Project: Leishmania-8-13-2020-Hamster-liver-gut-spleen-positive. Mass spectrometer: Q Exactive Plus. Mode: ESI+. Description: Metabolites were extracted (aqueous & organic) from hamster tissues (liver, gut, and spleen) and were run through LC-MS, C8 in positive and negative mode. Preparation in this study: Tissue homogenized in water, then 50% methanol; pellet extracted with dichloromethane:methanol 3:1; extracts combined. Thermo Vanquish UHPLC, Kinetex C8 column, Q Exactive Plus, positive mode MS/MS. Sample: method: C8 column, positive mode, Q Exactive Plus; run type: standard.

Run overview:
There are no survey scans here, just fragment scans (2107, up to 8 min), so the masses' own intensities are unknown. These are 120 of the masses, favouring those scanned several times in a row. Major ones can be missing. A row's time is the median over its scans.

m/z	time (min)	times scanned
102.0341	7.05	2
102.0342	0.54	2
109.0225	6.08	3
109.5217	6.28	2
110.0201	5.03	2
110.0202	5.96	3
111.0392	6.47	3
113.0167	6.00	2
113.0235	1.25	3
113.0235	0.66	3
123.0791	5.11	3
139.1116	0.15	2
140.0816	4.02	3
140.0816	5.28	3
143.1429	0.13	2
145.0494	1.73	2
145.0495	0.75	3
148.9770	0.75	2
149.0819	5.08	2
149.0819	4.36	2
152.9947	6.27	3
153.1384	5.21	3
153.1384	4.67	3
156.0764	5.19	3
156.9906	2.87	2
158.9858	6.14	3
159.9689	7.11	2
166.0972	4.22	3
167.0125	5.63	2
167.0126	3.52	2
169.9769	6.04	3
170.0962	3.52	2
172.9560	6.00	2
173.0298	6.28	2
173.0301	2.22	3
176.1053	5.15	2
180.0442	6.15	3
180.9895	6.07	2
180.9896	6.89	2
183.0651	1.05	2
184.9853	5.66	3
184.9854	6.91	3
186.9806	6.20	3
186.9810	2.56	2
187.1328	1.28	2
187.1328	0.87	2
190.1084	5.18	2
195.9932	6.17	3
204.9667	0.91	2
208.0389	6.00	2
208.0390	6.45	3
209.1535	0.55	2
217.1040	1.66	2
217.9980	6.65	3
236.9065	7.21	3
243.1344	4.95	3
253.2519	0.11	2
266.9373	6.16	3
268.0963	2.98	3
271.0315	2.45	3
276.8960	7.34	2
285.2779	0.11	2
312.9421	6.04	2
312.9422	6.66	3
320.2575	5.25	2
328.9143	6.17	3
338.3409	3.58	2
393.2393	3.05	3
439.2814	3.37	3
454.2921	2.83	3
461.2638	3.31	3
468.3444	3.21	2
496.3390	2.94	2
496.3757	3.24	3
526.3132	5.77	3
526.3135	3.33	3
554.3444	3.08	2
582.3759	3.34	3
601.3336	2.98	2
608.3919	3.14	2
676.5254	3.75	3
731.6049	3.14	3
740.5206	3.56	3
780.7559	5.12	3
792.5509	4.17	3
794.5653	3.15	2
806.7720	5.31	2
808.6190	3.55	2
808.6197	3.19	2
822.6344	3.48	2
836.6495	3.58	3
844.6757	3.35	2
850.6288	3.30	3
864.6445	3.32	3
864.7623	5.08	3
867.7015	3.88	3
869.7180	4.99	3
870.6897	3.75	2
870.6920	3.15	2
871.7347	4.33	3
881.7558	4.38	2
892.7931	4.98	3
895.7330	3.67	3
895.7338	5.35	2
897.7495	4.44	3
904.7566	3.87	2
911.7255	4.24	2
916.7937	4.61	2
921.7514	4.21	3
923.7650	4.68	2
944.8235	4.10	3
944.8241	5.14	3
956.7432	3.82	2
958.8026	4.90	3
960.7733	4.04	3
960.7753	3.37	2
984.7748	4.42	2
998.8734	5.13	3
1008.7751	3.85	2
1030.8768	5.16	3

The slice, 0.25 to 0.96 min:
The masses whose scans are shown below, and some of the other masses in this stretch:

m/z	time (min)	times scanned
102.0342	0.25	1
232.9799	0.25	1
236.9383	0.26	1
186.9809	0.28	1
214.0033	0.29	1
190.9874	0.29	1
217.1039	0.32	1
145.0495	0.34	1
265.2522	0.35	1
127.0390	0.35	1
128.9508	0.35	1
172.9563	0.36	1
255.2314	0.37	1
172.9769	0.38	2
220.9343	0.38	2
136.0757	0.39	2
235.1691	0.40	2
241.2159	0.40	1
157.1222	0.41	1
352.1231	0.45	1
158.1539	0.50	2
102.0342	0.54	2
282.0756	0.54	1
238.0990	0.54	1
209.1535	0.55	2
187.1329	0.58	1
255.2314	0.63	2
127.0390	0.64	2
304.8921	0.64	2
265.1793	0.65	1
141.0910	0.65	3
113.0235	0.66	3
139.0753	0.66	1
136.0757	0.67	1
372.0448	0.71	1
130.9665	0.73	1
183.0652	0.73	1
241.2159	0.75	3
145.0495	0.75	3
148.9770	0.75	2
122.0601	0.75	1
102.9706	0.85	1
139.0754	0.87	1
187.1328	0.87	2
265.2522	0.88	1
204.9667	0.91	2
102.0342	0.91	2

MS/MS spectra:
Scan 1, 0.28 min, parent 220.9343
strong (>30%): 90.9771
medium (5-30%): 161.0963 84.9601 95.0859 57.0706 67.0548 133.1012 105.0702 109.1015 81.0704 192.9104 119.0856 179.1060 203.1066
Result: Reads as inorganic or metal-containing ion. A better scan would help confirm this.

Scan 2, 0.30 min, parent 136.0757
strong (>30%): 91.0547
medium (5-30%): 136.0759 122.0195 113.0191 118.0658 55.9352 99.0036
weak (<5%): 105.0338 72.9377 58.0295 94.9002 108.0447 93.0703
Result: The ion is C8H10NO+. Class: Benzene and substituted derivatives. A better scan would help confirm this.
Peak formulas, by exact mass:
  136.0759 precursor
  118.0658 C8H8N+ (loss of H2O)
  105.0338 C7H5O+ (loss of CH5N)
  91.0547 C7H7+ (loss of CH3NO)

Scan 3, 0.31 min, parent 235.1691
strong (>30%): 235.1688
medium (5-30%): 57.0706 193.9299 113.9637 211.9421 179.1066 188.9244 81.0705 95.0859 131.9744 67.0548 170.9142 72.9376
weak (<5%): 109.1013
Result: Likely formula C15H22O2 ([M+H]+, ion C15H23O2+).

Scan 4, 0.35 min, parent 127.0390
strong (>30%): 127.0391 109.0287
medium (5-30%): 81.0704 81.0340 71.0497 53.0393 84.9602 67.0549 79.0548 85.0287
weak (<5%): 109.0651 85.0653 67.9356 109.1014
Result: The ion is C6H7O3+.
Peak formulas, by exact mass:
  127.0391 precursor
  109.0287 C6H5O2+ (loss of H2O)
  85.0287 C4H5O2+ (loss of C2H2O)
  81.0340 C5H5O+ (loss of CH2O2)
  71.0497 C4H7O+ (loss of C2O2)
  53.0393 C4H5+ (loss of C2H2O3)

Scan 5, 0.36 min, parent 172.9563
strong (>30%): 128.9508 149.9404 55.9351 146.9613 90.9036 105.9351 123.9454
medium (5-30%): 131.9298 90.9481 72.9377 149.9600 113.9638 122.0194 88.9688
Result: Reads as inorganic or metal-containing ion.

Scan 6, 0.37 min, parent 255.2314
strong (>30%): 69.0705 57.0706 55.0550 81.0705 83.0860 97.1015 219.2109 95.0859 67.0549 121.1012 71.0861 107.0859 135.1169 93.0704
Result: The ion is C16H31O2+. Class: Fatty Acyls.
Peak formulas, by exact mass:
  219.2109 C16H27+ (loss of 2 H2O)
  135.1169 C10H15+
  121.1012 C9H13+
  107.0859 C8H11+
  97.1015 C7H13+
  95.0859 C7H11+
  93.0704 C7H9+
  83.0860 C6H11+
  81.0705 C6H9+
  71.0861 C5H11+
  69.0705 C5H9+
  67.0549 C5H7+
  57.0706 C4H9+
  55.0550 C4H7+

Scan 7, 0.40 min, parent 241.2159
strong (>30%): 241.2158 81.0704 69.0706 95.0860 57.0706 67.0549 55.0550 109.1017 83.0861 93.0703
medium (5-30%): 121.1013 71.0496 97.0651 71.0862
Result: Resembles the [M+H]+ spectrum of FA 14:1 (m/z 227.2006); the precursor differs by +CH2. Formula C15H28O2, [M+H]+. Suggests one more CH2 (methylated form or homolog). The formula is firmer than the structure.
Peak formulas, by exact mass:
  241.2158 precursor
  121.1013 C9H13+
  109.1017 C8H13+
  97.0651 C6H9O+
  95.0860 C7H11+
  93.0703 C7H9+
  83.0861 C6H11+
  81.0704 C6H9+
  71.0862 C5H11+
  71.0496 C4H7O+
  69.0706 C5H9+
  67.0549 C5H7+
  57.0706 C4H9+
  55.0550 C4H7+

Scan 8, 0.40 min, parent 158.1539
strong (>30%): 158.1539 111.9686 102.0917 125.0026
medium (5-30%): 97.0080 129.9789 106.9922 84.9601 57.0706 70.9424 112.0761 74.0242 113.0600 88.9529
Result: Tentative composition C9H20NO+. Some main peaks are unassigned, so the spectrum may be mixed.

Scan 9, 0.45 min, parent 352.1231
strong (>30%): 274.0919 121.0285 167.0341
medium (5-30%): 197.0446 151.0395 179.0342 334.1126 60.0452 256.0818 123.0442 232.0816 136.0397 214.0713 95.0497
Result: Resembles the [M+H]+ spectrum of Aceneuramic acid (CC(=O)NC(C(O)CC(=O)C(=O)O)C(O)C(O)C(O)CO, m/z 310.1133); the precursor differs by +C2H2O. Likely C13H21NO10, observed as [M+H]+. The link is tentative.
Peak formulas, by exact mass:
  274.0919 C11H16NO7+ (loss of C2H6O3)
  256.0818 C11H14NO6+
  232.0816 C9H14NO6+
  214.0713 C9H12NO5+
  179.0342 C9H7O4+
  167.0341 C8H7O4+
  151.0395 C8H7O3+
  136.0397 C7H6NO2+
  123.0442 C7H7O2+
  121.0285 C7H5O2+
  95.0497 C6H7O+
  60.0452 C2H6NO+

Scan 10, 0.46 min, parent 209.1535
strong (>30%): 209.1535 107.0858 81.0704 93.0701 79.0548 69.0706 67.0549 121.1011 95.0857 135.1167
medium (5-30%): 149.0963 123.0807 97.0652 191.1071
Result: The ion is C13H21O2+.
Peak formulas, by exact mass:
  209.1535 precursor
  149.0963 C10H13O+ (loss of C3H8O)
  135.1167 C10H15+ (loss of C3H6O2)
  123.0807 C8H11O+ (loss of C5H10O)
  121.1011 C9H13+ (loss of C4H8O2)
  107.0858 C8H11+
  97.0652 C6H9O+
  95.0857 C7H11+
  93.0701 C7H9+
  81.0704 C6H9+
  79.0548 C6H7+
  69.0706 C5H9+
  67.0549 C5H7+

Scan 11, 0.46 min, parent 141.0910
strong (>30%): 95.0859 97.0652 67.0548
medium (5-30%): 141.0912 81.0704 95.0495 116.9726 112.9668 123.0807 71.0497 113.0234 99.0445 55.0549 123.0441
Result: The ion is C8H13O2+.
Peak formulas, by exact mass:
  141.0912 precursor
  123.0807 C8H11O+ (loss of H2O)
  99.0445 C5H7O2+ (loss of C3H6)
  97.0652 C6H9O+ (loss of C2H4O)
  95.0859 C7H11+ (loss of CH2O2)
  95.0495 C6H7O+ (loss of C2H6O)
  81.0704 C6H9+ (loss of C2H4O2)
  71.0497 C4H7O+ (loss of C4H6O)
  67.0548 C5H7+ (loss of C3H6O2)
  55.0549 C4H7+ (loss of C4H6O2)

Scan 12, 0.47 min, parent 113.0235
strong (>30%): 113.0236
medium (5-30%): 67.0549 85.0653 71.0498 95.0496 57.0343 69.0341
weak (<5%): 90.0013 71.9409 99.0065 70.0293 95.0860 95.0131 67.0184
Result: Likely formula C5H4O3 ([M+H]+, ion C5H5O3+).

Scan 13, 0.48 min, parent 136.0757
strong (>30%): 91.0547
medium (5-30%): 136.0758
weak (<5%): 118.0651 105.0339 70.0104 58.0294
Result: The ion is C8H10NO+. Class: Benzene and substituted derivatives.
Peak formulas, by exact mass:
  136.0758 precursor
  118.0651 C8H8N+ (loss of H2O)
  91.0547 C7H7+ (loss of CH3NO)

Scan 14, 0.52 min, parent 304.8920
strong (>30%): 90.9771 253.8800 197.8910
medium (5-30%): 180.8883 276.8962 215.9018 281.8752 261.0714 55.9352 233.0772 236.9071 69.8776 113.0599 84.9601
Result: Reads as inorganic or metal-containing ion.

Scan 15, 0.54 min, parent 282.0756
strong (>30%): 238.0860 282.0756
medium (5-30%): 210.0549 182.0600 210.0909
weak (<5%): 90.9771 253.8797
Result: Likely formula C16H11NO4 ([M+H]+, ion C16H12NO4+).
Peak formulas, by exact mass:
  282.0756 precursor
  238.0860 C15H12NO2+ (loss of CO2)
  210.0549 C13H8NO2+ (loss of C3H4O2)
  182.0600 C12H8NO+

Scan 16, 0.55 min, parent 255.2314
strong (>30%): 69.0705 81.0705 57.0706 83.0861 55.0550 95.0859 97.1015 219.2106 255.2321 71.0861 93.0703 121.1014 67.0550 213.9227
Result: The ion is C16H31O2+. Class: Fatty Acyls.
Peak formulas, by exact mass:
  255.2321 precursor
  219.2106 C16H27+ (loss of 2 H2O)
  121.1014 C9H13+
  97.1015 C7H13+
  95.0859 C7H11+
  93.0703 C7H9+
  83.0861 C6H11+
  81.0705 C6H9+
  71.0861 C5H11+
  69.0705 C5H9+
  67.0550 C5H7+
  57.0706 C4H9+
  55.0550 C4H7+

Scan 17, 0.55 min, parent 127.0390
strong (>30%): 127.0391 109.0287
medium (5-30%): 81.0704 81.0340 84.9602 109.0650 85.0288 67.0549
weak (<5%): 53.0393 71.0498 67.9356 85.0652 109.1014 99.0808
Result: The ion is C6H7O3+.
Peak formulas, by exact mass:
  127.0391 precursor
  109.0287 C6H5O2+ (loss of H2O)
  85.0288 C4H5O2+ (loss of C2H2O)
  81.0340 C5H5O+ (loss of CH2O2)
  71.0498 C4H7O+ (loss of C2O2)
  53.0393 C4H5+ (loss of C2H2O3)

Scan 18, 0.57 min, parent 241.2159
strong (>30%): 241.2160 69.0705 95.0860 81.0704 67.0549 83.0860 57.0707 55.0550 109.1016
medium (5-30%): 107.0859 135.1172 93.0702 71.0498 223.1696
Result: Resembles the [M+H-H2O]+ spectrum of 16-hydroxypalmitic acid (O=C(O)CCCCCCCCCCCCCCCO, m/z 255.2319); the precursor differs by -CH2. Ion formula C15H29O2+. The scaffold is a hypothesis.
Peak formulas, by exact mass:
  241.2160 precursor
  109.1016 C8H13+
  107.0859 C8H11+
  95.0860 C7H11+
  93.0702 C7H9+
  83.0860 C6H11+
  81.0704 C6H9+
  71.0498 C4H7O+
  69.0705 C5H9+
  67.0549 C5H7+
  57.0707 C4H9+
  55.0550 C4H7+

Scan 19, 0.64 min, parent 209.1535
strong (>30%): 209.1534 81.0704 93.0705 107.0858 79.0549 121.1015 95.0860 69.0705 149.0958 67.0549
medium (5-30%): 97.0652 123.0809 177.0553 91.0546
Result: The ion is C13H21O2+.
Peak formulas, by exact mass:
  209.1534 precursor
  149.0958 C10H13O+ (loss of C3H8O)
  123.0809 C8H11O+ (loss of C5H10O)
  121.1015 C9H13+ (loss of C4H8O2)
  107.0858 C8H11+
  97.0652 C6H9O+
  95.0860 C7H11+
  93.0705 C7H9+
  91.0546 C7H7+
  81.0704 C6H9+
  79.0549 C6H7+
  69.0705 C5H9+
  67.0549 C5H7+

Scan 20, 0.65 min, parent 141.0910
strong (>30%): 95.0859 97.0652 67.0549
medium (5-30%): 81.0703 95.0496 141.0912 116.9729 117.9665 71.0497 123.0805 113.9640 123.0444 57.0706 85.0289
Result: The ion is C8H13O2+.
Peak formulas, by exact mass:
  141.0912 precursor
  123.0805 C8H11O+ (loss of H2O)
  97.0652 C6H9O+ (loss of C2H4O)
  95.0859 C7H11+ (loss of CH2O2)
  95.0496 C6H7O+ (loss of C2H6O)
  85.0289 C4H5O2+ (loss of C4H8)
  81.0703 C6H9+ (loss of C2H4O2)
  71.0497 C4H7O+ (loss of C4H6O)
  67.0549 C5H7+ (loss of C3H6O2)
  57.0706 C4H9+ (loss of C4H4O2)

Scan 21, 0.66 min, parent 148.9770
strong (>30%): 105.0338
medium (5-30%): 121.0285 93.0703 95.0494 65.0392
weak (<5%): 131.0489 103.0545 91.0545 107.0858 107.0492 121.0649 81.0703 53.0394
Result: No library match. No formula scored well.

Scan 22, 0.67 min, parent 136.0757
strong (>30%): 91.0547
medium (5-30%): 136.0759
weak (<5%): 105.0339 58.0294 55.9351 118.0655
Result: The ion is C8H10NO+. Class: Benzene and substituted derivatives.
Peak formulas, by exact mass:
  136.0759 precursor
  91.0547 C7H7+ (loss of CH3NO)

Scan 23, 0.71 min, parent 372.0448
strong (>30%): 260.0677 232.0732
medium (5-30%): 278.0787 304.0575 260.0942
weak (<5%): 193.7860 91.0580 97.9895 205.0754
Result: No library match. Candidate ion formulas, none certain: C12H16NNaO9P+, score 0.73. The first would be C12H16NO9P as [M+Na]+.

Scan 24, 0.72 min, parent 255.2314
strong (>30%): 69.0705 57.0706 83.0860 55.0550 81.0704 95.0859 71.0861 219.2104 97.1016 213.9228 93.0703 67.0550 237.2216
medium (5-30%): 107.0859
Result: The ion is C16H31O2+. Class: Fatty Acyls.
Peak formulas, by exact mass:
  237.2216 C16H29O+ (loss of H2O)
  107.0859 C8H11+
  97.1016 C7H13+
  95.0859 C7H11+
  93.0703 C7H9+
  83.0860 C6H11+
  81.0704 C6H9+
  71.0861 C5H11+
  69.0705 C5H9+
  67.0550 C5H7+
  57.0706 C4H9+
  55.0550 C4H7+

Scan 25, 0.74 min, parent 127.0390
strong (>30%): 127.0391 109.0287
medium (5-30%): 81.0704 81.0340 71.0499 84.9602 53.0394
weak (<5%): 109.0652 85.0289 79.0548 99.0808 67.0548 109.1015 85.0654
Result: The ion is C6H7O3+.
Peak formulas, by exact mass:
  127.0391 precursor
  109.0287 C6H5O2+ (loss of H2O)
  85.0289 C4H5O2+ (loss of C2H2O)
  81.0340 C5H5O+ (loss of CH2O2)
  71.0499 C4H7O+ (loss of C2O2)
  53.0394 C4H5+ (loss of C2H2O3)

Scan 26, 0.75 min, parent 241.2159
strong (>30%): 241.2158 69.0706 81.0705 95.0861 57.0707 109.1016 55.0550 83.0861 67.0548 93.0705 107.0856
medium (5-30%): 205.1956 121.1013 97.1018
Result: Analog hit: 16-hydroxypalmitic acid | O=C(O)CCCCCCCCCCCCCCCO | [M+H-H2O]+ | delta -14.0157 | -CH2. Ion formula C15H29O2+. The formula is firmer than the structure.
Peak formulas, by exact mass:
  241.2158 precursor
  205.1956 C15H25+ (loss of 2 H2O)
  121.1013 C9H13+
  109.1016 C8H13+
  107.0856 C8H11+
  97.1018 C7H13+
  95.0861 C7H11+
  93.0705 C7H9+
  83.0861 C6H11+
  81.0705 C6H9+
  69.0706 C5H9+
  67.0548 C5H7+
  57.0707 C4H9+
  55.0550 C4H7+

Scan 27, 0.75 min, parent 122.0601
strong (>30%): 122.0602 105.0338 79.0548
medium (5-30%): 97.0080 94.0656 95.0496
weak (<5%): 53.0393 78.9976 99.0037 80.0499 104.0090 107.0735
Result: The ion is C7H8NO+.
Peak formulas, by exact mass:
  122.0602 precursor
  105.0338 C7H5O+ (loss of NH3)
  95.0496 C6H7O+ (loss of HCN)
  94.0656 C6H8N+ (loss of CO)
  79.0548 C6H7+ (loss of HNCO)
  53.0393 C4H5+ (loss of C3H3NO)

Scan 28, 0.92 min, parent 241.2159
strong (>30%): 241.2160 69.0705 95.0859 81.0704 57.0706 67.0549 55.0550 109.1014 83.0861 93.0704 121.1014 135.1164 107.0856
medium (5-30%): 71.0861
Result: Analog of FA 16:1; mass difference -14.0157, -CH2. Formula C15H28O2, [M+H]+. Likely change: one CH2 fewer (demethylated form or lower homolog). The link is tentative.
Peak formulas, by exact mass:
  241.2160 precursor
  121.1014 C9H13+
  109.1014 C8H13+
  107.0856 C8H11+
  95.0859 C7H11+
  93.0704 C7H9+
  83.0861 C6H11+
  81.0704 C6H9+
  71.0861 C5H11+
  69.0705 C5H9+
  67.0549 C5H7+
  57.0706 C4H9+
  55.0550 C4H7+

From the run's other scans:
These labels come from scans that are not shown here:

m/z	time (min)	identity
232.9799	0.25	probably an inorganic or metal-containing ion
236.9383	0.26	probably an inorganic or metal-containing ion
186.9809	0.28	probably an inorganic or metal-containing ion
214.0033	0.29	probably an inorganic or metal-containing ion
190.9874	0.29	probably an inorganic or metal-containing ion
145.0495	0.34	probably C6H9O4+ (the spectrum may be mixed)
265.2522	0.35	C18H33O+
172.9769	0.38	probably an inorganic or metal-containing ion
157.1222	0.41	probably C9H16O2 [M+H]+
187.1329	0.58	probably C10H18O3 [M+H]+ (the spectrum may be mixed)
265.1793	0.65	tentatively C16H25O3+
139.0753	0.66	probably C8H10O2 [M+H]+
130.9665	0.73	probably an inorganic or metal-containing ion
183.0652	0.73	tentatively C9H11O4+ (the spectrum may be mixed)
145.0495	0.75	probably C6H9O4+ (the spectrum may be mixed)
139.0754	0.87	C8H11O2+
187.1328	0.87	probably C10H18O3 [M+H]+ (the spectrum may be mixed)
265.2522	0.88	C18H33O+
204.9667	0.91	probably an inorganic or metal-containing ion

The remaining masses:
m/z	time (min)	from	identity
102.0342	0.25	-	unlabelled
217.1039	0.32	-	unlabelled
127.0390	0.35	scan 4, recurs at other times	C6H7O3+ (perhaps background, or a peak's tail)
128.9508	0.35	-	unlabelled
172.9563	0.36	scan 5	probably an inorganic or metal-containing ion
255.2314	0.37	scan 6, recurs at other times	C16H31O2+ (perhaps background, or a peak's tail)
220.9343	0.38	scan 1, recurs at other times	probably an inorganic or metal-containing ion (perhaps background, or a peak's tail)
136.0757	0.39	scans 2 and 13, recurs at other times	probably C8H10NO+ (perhaps background, or a peak's tail)
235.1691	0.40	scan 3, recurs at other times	probably C15H22O2 [M+H]+ (perhaps background, or a peak's tail)
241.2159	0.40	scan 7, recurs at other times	probably C15H28O2 [M+H]+ (perhaps background, or a peak's tail)
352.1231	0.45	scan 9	probably C13H21NO10 [M+H]+
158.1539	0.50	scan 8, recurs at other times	tentatively C9H20NO+ (the spectrum may be mixed) (perhaps background, or a peak's tail)
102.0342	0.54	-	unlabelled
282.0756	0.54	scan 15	probably C16H11NO4 [M+H]+
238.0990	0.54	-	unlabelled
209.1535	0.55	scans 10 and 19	C13H21O2+
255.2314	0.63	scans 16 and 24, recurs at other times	C16H31O2+ (perhaps background, or a peak's tail)
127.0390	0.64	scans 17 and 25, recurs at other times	C6H7O3+ (perhaps background, or a peak's tail)
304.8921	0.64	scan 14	probably an inorganic or metal-containing ion
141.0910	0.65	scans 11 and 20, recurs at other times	C8H13O2+ (perhaps background, or a peak's tail)
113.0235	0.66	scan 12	probably C5H4O3 [M+H]+
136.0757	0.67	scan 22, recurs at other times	C8H10NO+ (perhaps background, or a peak's tail)
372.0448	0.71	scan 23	unlabelled
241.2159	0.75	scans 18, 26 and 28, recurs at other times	probably C15H28O2 [M+H]+ (perhaps background, or a peak's tail)
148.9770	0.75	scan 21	unlabelled
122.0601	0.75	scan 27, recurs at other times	C7H8NO+ (perhaps background, or a peak's tail)
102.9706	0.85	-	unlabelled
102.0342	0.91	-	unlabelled